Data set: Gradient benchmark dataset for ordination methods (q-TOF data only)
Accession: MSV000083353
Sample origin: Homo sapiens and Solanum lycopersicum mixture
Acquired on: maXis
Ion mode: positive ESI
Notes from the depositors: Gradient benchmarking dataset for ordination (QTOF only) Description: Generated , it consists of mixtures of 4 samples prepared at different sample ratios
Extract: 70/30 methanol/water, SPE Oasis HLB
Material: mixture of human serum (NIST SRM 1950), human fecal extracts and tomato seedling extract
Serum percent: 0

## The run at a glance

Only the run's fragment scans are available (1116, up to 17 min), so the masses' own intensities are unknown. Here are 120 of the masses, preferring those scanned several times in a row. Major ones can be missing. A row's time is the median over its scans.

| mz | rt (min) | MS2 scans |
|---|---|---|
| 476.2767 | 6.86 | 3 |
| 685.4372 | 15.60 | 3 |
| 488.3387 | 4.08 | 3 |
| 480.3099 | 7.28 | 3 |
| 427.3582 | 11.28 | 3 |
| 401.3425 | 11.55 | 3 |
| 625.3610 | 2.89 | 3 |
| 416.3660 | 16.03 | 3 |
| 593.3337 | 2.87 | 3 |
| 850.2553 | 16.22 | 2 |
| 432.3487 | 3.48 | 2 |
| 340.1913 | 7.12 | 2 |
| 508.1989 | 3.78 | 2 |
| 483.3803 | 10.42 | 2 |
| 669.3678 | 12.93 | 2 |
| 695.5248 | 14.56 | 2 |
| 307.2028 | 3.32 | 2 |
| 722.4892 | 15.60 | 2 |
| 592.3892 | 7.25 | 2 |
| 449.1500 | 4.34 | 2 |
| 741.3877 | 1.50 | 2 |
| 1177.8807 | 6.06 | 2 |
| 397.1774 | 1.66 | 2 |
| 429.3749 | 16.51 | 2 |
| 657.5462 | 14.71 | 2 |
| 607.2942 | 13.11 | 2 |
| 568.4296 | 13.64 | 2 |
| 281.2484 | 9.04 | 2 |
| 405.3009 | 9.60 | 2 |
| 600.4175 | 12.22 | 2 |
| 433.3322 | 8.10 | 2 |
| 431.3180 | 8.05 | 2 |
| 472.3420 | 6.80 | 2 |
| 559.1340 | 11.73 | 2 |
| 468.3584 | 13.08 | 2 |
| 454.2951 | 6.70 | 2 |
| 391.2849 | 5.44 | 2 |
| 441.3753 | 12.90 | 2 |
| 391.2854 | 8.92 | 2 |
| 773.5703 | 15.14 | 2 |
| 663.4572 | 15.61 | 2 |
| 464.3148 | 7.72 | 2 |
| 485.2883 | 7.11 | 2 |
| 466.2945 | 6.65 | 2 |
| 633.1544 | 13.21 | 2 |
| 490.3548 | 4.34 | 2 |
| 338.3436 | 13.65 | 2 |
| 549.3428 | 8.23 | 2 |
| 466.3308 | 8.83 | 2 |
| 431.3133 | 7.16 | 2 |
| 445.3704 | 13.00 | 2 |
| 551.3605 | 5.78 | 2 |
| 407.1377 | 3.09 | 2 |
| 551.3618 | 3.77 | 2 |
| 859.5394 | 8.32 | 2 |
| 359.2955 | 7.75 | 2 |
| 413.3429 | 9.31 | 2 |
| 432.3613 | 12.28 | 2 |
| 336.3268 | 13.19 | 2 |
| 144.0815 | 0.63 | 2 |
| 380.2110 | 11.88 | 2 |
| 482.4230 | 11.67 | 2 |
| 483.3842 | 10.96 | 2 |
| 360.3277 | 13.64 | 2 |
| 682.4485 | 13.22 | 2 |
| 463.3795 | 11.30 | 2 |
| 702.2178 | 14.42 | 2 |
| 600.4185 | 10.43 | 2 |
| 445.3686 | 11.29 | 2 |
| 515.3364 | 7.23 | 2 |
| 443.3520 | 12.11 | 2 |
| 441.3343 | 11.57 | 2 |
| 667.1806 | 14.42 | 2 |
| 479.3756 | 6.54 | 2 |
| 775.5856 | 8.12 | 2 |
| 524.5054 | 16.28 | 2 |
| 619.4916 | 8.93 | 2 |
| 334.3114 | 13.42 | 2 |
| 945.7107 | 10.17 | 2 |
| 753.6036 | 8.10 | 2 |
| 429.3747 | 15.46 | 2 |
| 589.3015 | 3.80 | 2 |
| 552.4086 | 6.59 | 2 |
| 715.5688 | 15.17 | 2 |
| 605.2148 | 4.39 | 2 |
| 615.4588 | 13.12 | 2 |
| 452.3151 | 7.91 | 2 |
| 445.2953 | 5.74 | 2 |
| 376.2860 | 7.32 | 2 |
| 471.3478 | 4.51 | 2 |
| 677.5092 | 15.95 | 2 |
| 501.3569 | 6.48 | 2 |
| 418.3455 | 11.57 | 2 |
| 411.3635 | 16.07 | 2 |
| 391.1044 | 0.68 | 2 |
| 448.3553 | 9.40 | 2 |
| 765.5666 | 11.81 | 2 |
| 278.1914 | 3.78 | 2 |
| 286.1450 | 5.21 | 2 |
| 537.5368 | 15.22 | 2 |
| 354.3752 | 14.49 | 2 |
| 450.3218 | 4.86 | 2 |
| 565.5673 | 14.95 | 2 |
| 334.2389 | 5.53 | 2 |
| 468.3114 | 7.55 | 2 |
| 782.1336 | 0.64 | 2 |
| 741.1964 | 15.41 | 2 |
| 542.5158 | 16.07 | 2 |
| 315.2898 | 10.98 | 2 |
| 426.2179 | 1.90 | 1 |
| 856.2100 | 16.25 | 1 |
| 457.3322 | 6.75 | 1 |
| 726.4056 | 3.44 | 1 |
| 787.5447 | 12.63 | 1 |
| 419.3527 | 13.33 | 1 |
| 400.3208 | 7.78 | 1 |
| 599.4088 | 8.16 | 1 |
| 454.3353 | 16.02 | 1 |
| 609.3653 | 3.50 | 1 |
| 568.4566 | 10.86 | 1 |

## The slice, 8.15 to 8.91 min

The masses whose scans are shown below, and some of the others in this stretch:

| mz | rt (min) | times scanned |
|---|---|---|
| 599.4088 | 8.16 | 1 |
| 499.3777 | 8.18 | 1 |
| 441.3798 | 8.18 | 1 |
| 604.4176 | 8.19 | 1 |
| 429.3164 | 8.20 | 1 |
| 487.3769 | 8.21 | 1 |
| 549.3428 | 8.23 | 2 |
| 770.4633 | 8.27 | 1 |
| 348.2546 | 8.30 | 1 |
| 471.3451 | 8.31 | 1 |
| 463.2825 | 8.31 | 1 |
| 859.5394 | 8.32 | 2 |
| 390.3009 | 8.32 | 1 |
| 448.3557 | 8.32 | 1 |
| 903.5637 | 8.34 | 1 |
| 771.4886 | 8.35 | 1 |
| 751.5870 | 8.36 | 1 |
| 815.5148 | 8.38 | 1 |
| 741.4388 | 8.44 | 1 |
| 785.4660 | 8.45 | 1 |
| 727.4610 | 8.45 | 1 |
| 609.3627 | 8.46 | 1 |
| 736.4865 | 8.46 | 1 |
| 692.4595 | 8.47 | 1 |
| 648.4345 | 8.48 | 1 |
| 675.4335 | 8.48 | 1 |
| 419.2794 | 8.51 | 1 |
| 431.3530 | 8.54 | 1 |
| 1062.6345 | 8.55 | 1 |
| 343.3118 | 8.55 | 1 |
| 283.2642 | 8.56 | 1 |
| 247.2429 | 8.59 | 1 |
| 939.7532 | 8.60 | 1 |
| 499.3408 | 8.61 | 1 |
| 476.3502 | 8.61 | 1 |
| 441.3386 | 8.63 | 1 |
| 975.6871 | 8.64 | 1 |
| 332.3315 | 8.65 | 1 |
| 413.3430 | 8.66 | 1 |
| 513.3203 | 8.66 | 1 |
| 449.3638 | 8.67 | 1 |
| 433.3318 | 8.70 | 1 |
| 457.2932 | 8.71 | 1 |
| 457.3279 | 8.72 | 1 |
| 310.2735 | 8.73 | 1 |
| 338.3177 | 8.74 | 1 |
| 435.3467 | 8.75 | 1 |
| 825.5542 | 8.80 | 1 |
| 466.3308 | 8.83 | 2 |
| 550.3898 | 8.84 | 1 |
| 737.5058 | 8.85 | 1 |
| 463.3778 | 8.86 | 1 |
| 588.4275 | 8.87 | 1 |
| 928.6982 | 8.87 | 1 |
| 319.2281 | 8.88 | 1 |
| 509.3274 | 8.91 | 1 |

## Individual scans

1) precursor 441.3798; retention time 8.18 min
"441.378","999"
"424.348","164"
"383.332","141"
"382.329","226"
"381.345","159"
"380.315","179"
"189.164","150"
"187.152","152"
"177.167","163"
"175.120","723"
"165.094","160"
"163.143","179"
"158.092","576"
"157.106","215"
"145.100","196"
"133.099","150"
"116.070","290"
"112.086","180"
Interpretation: Tentatively CCCCCCCCCCCCCCCCCC(=O)NC(CCCN=C(N)N)C(=O)O or a related isomer (C24H48N4O3, [M+H]+). Estimated probability 0.58.
Peak assignments:
  441.378: C24H49N4O3+ precursor
  189.164: C14H21+
  158.092: C6H12N3O2+
  116.070: C5H10NO2+
  112.086: C5H10N3+
Possible structures for C24H48N4O3 [M+H]+ (probability):
  CCCCCCCCCCCCCCCCCC(=O)NC(CCCN=C(N)N)C(=O)O: 0.16
  not listed: 0.84

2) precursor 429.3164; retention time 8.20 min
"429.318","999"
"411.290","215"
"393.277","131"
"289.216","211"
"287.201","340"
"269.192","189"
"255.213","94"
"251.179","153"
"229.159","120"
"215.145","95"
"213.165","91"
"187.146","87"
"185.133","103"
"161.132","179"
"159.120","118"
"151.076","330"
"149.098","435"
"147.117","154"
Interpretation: Low-mass fragments fit 161.132 C12H17+, 147.117 C11H15+.

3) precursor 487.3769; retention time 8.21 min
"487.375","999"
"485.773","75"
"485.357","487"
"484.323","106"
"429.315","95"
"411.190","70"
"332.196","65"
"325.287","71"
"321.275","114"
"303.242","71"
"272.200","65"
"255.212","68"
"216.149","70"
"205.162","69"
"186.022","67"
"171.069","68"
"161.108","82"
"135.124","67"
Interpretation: No annotation.

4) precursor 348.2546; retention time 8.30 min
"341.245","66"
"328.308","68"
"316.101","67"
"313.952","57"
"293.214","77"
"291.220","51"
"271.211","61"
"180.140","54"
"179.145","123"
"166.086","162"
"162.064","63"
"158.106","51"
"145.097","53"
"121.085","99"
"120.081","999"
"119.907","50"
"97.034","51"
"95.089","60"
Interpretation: The ion is C21H34NO3+. Estimated probability 1.00.
Peak assignments:
  180.140: C11H18NO+
  166.086: C9H12NO2+
  120.081: C8H10N+

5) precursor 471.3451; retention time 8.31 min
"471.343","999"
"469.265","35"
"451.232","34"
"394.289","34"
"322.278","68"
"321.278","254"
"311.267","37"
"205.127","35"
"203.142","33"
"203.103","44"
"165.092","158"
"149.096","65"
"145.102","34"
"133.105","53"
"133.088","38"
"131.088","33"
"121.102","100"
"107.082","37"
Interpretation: Best ion formula, uncertain: C28H48NaO4+.

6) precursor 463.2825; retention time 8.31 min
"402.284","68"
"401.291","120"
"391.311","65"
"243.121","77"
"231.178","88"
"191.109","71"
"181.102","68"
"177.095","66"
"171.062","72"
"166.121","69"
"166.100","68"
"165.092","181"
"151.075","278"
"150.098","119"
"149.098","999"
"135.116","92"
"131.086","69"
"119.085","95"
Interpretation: Low-mass fragments fit 135.116 C10H15+, 131.086 C10H11+, 119.085 C9H11+.

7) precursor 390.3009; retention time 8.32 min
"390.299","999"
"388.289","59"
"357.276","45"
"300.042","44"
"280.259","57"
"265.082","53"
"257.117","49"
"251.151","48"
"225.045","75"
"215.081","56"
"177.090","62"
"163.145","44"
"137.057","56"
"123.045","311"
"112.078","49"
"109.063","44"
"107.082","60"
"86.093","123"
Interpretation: Best ion formula, uncertain: C24H40NO3+.

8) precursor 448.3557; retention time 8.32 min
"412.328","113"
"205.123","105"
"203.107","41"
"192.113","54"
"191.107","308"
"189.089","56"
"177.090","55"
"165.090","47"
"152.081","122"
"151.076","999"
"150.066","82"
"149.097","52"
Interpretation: Low-mass fragments fit 149.097 C10H13O+. Formula candidates: C26H46N3O3+ 0.16.

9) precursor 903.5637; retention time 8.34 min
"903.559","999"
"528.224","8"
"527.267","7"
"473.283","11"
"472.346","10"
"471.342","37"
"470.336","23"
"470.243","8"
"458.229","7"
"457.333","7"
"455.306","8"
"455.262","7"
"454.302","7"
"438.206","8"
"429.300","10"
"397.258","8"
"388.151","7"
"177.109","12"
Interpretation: Not annotated.

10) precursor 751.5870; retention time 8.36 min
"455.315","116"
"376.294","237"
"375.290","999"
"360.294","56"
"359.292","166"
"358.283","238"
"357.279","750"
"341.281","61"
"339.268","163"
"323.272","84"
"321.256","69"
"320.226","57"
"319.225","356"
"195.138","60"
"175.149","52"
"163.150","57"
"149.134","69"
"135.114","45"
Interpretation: Likely formula C48H78O6 ([M+H]+, ion C48H79O6+). This scan alone may not settle the call. Estimated probability 0.77.
Peak assignments:
  455.315: C29H43O4+
  375.290: C24H39O3+
  357.279: C24H37O2+
  339.268: C24H35O+
  323.272: C24H35+
  195.138: C12H19O2+
  175.149: C13H19+
Possible structures for C48H78O6 [M+H]+ (probability):
  CC(CCC(=O)O)C1CCC2C3CCC4CC(OC(=O)CCC(C)C5CCC6C7CC(O)C8CC(O)CCC8(C)C7CCC56C)CCC4(C)C3CCC12C: 0.09
  CC(CCC(=O)OC1CCC2(C)C(CCC3C2CC(O)C2(C)C(C(C)CCC(=O)O)CCC32)C1)C1CCC2C3CCC4CC(O)CCC4(C)C3CCC12C: 0.06
  CC(CCC(=O)O)C1CCC2C3CCC4CC(OC(=O)CCC(C)C5CCC6C7CCC8CC(O)CCC8(C)C7CC(O)C56C)CCC4(C)C3CCC12C: 0.05
  CC(CCC(=O)OC1CCC2(C)C(C1)CC(O)C1C2CCC2(C)C(C(C)CCC(=O)O)CCC12)C1CCC2C3CCC4CC(O)CCC4(C)C3CCC12C (in silico): 0.05
  CC(CCC(=O)O)C1CCC2C3CCC4CC(OC(=O)CCC(C)C5CCC6C7C(O)CC8CC(O)CCC8(C)C7CCC56C)CCC4(C)C3CCC12C: 0.04
  not listed: 0.71

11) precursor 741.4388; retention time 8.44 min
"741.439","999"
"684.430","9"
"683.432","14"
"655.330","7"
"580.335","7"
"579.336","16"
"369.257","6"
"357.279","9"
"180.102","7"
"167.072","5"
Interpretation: Best ion formula, uncertain: C37H66NaO13+. This ion alone may not settle the call. Estimated probability 0.75.
Peak assignments:
  741.439: C37H66NaO13+ precursor
  683.432: C35H64NaO11+ (loss of C2H2O2)
  655.330: C31H52NaO13+ (loss of C6H14)

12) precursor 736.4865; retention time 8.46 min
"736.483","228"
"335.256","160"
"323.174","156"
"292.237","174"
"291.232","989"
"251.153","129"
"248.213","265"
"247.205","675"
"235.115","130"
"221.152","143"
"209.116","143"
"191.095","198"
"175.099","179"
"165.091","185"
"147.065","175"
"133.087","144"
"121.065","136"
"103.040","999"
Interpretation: Best ion formula, uncertain: C37H70NO13+. Estimated probability 0.78.
Peak assignments:
  736.483: C37H70NO13+ precursor
  323.174: C17H25NO5+•
  291.232: C19H31O2+
  251.153: C14H21NO3+•
  248.213: C17H28O+•
  247.205: C17H27O+
  191.095: C11H13NO2+•
  175.099: C11H13NO+•
  165.091: C10H13O2+
  147.065: C6H11O4+
  133.087: C6H13O3+
  121.065: C8H9O+
  103.040: C4H7O3+

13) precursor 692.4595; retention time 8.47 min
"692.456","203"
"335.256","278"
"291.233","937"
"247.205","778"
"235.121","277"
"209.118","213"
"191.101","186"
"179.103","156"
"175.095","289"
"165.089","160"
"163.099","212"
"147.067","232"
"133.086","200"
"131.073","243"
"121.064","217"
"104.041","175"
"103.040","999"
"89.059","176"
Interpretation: Best ion formula, uncertain: C35H66NO12+. This ion alone may not settle the call. Estimated probability 0.64.
Peak assignments:
  692.456: C35H66NO12+ precursor
  291.233: C19H31O2+
  247.205: C17H27O+
  235.121: C13H17NO3+•
  209.118: C12H17O3+
  163.099: C10H13NO+•
  133.086: C6H13O3+
  103.040: C4H7O3+
  89.059: C4H9O2+

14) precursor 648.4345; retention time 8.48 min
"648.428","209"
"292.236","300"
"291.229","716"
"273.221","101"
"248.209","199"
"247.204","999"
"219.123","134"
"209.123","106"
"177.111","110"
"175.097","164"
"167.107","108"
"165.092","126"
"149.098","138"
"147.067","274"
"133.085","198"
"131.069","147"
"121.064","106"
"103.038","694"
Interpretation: Low-mass fragments fit 165.092 C10H13O2+.

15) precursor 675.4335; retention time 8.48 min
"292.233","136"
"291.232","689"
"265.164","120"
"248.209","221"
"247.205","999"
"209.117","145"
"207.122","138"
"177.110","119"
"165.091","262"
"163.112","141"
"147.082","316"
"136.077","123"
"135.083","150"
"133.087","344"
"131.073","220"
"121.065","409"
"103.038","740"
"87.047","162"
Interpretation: Best ion formula, uncertain: C35H63O12+. This scan alone may not settle the call. Estimated probability 0.79.
Peak assignments:
  291.232: C19H31O2+
  265.164: C12H25O6+
  247.205: C17H27O+
  209.117: C12H17O3+
  165.091: C10H13O2+
  163.112: C11H15O+
  133.087: C6H13O3+
  121.065: C8H9O+
  103.038: C4H7O3+

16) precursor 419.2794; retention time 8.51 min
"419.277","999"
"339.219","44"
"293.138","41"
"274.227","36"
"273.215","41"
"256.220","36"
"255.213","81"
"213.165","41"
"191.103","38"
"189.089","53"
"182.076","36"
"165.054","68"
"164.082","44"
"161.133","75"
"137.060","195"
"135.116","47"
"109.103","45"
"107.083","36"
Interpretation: Low-mass fragments fit 161.133 C12H17+.

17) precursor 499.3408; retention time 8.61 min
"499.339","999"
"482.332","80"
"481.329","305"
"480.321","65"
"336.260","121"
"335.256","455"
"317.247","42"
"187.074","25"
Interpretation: Likely formula C29H48O5 ([M+Na]+, ion C29H48NaO5+). Estimated probability 0.99. Likely class: Prenol lipids.
Peak assignments:
  499.339: C29H48NaO5+ precursor
  481.329: C29H46NaO4+ (loss of H2O)
  335.256: C19H36NaO3+
  187.074: C10H12NaO2+
Possible structures for C29H48O5 [M+Na]+ (probability):
  CC1=C(C)C(=O)C(CCC(C)(O)CCCC(C)CCCC(C)CCCC(C)C(=O)O)=C(C)C1=O: 0.20
  Cc1c(C)c2c(c(C)c1O)CCC(C)(CCCC(C)CCCC(C)(O)CCCC(C)C(=O)O)O2 (in silico): 0.14
  not listed: 0.66

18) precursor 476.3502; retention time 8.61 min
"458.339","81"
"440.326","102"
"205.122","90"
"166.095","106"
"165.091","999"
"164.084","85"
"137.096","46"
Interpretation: Formula candidates: C27H46N3O4+ 0.55. If right, neutral C27H45N3O4, [M+H]+. If C27H46N3O4+: assigned ions: 458.339 C27H44N3O3+, 440.326 C27H42N3O2+, 205.122 C13H17O2+, 165.091 C10H13O2+, 137.096 C9H13O+.

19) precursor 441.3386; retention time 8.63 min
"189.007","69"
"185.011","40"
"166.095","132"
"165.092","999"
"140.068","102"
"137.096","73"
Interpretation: Best ion formula, uncertain: C29H45O3+. This scan alone may not settle the call. Estimated probability 0.78.
Peak assignments:
  165.092: C10H13O2+
  137.096: C9H13O+

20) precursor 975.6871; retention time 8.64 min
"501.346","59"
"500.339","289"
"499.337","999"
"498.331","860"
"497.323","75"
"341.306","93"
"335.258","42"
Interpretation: Best ion formula, uncertain: C58H96NaO10+. Estimated probability 0.77.
Peak assignments:
  341.306: C21H41O3+
  335.258: C21H35O3+

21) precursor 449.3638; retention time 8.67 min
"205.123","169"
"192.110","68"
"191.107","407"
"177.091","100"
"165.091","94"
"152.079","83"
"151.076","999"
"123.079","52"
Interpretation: Likely formula C28H48O4 ([M+H]+, ion C28H49O4+). Estimated probability 0.96.
Peak assignments:
  205.123: C13H17O2+
  191.107: C12H15O2+
  177.091: C11H13O2+
  165.091: C10H13O2+
  151.076: C9H11O2+

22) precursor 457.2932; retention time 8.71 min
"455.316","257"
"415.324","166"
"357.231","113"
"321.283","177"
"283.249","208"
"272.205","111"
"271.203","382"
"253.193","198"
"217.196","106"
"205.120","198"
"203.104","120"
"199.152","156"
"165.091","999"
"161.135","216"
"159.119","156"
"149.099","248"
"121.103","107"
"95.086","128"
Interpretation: Low-mass fragments fit 95.086 C7H11+.

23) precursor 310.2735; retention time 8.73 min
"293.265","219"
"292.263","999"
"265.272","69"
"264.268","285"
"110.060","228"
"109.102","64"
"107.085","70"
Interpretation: The ion is C19H36NO2+. Estimated probability 1.00.
Peak assignments:
  292.263: C19H34NO+ (loss of H2O)
  264.268: C18H34N+ (loss of CH2O2)
  110.060: C6H8NO+
  109.102: C8H13+
  107.085: C8H11+

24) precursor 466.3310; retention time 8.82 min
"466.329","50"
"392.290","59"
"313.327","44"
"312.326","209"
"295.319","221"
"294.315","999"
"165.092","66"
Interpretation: The ion is C23H49NO6P+. Estimated probability 1.00. Likely class: Glycerophospholipids.
Peak assignments:
  466.329: C23H49NO6P+ precursor
  312.326: C20H42NO+
  294.315: C20H40N+
  165.092: C10H13O2+

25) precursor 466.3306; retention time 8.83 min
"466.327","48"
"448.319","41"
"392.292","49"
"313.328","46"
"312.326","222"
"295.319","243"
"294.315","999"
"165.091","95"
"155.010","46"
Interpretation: The ion is C23H49NO6P+. Estimated probability 1.00.
Peak assignments:
  466.327: C23H49NO6P+ precursor
  448.319: C23H47NO5P+ (loss of H2O)
  392.292: C20H43NO4P+ (loss of C3H6O2)
  312.326: C20H42NO+
  294.315: C20H40N+
  165.091: C10H13O2+
  155.010: C3H8O5P+

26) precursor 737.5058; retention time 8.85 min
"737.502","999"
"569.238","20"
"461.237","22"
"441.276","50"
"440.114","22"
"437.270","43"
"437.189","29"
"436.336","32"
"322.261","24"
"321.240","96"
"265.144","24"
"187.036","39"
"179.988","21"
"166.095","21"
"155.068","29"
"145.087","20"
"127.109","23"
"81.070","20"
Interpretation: Low-mass fragments fit 145.087 C7H13O3+, 81.070 C6H9+.

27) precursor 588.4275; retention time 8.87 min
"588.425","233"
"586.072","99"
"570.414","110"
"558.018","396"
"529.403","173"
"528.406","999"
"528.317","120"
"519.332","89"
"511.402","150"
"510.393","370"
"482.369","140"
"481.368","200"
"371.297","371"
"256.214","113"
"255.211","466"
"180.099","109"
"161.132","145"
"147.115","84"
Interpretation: Best ion formula, uncertain: C35H58NO6+. Estimated probability 0.87.
Peak assignments:
  588.425: C35H58NO6+ precursor
  570.414: C35H56NO5+ (loss of H2O)
  528.406: C33H54NO4+ (loss of C2H4O2)
  511.402: C30H55O6+ (loss of C5H3N)
  510.393: C33H52NO3+ (loss of C2H6O3)
  481.368: C32H49O3+
  255.211: C19H27+

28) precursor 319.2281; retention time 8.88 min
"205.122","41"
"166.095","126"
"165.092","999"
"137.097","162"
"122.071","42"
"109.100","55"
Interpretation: Likely formula C20H30O3 ([M+H]+, ion C20H31O3+). Estimated probability 0.93. Likely class: Benzopyrans.
Peak assignments:
  205.122: C13H17O2+
  165.092: C10H13O2+
  137.097: C9H13O+
Possible structures for C20H30O3 [M+H]+ (probability):
  CC(=O)C(C)CCCC1(C)CCc2c(C)c(O)c(C)c(C)c2O1: 0.48
  CCCCCCC1(C)CCc2c(C=O)c(OC)c(C)c(C)c2O1: 0.14
  Cc1c(C)c2c(c(C)c1O)CCC(C)(CC1CC(C)CCO1)O2: 0.08
  Cc1c(C)c2c(c(C)c1O)CC(C)C(C)(C1CC(C)CCO1)O2: 0.04
  not listed: 0.26

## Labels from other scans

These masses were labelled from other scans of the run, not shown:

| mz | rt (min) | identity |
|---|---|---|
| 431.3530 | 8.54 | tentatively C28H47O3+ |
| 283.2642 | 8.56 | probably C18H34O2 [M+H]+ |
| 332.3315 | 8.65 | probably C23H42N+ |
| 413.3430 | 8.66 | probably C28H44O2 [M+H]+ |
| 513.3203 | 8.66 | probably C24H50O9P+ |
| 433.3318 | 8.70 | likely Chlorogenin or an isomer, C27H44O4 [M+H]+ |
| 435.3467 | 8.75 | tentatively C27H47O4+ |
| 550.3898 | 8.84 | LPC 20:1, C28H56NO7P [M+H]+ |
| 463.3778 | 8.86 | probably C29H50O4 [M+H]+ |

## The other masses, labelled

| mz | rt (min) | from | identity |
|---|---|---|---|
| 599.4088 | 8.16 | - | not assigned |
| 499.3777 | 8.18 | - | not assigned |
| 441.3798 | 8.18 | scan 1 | tentatively CCCCCCCCCCCCCCCCCC(=O)NC(CCCN=C(N)N)C(=O)O or an isomer, C24H48N4O3 [M+H]+ |
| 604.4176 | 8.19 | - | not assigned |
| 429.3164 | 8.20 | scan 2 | not assigned |
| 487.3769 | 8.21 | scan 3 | not assigned |
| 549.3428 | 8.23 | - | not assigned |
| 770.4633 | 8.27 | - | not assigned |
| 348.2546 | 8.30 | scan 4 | C21H34NO3+ |
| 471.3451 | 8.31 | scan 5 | tentatively C28H48NaO4+ |
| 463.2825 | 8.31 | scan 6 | not assigned |
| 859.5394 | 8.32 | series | probably a PEG-type polymer or detergent, one of a series 44.026 Da apart in neutral mass |
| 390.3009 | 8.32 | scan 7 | tentatively C24H40NO3+ |
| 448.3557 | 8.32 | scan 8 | not assigned |
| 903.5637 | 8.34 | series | probably a PEG-type polymer or detergent, one of a series 44.026 Da apart in neutral mass |
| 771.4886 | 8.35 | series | probably a PEG-type polymer or detergent, one of a series 44.026 Da apart in neutral mass |
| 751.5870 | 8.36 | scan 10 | probably C48H78O6 [M+H]+ |
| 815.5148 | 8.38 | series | probably a PEG-type polymer or detergent, one of a series 44.026 Da apart in neutral mass |
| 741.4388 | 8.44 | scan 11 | tentatively C37H66NaO13+ |
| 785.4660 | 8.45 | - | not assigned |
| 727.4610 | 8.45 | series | probably a PEG-type polymer or detergent, one of a series 44.026 Da apart in neutral mass |
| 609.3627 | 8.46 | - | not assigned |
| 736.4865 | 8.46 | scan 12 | tentatively C37H70NO13+ |
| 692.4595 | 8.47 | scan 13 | tentatively C35H66NO12+ |
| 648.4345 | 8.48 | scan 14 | not assigned |
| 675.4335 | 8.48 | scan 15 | tentatively C35H63O12+ |
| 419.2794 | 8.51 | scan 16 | not assigned |
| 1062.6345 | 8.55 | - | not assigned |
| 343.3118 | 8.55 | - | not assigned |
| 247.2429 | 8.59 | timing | probably [M+H-2H2O]+ of the molecule that gives 283.2642 (C18H34O2) |
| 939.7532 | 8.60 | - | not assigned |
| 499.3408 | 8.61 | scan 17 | probably C29H48O5 [M+Na]+ |
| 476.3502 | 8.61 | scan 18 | not assigned |
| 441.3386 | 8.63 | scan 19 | tentatively C29H45O3+ |
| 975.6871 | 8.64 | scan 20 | tentatively C58H96NaO10+ |
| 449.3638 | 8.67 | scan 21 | probably C28H48O4 [M+H]+ |
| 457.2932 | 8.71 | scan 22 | not assigned |
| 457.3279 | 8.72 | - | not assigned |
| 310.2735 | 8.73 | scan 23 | C19H36NO2+ |
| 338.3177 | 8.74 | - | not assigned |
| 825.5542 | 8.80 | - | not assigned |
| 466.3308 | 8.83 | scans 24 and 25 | C23H49NO6P+ |
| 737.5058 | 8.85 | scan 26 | not assigned |
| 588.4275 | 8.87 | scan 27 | tentatively C35H58NO6+ |
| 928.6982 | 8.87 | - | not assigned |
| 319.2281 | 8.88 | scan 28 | probably C20H30O3 [M+H]+ |
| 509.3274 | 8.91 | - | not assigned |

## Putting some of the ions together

- At 8.56 min, 2 masses probably come from one molecule, C18H34O2: 283.2642 [M+H]+ and 247.2429 [M+H-2H2O]+.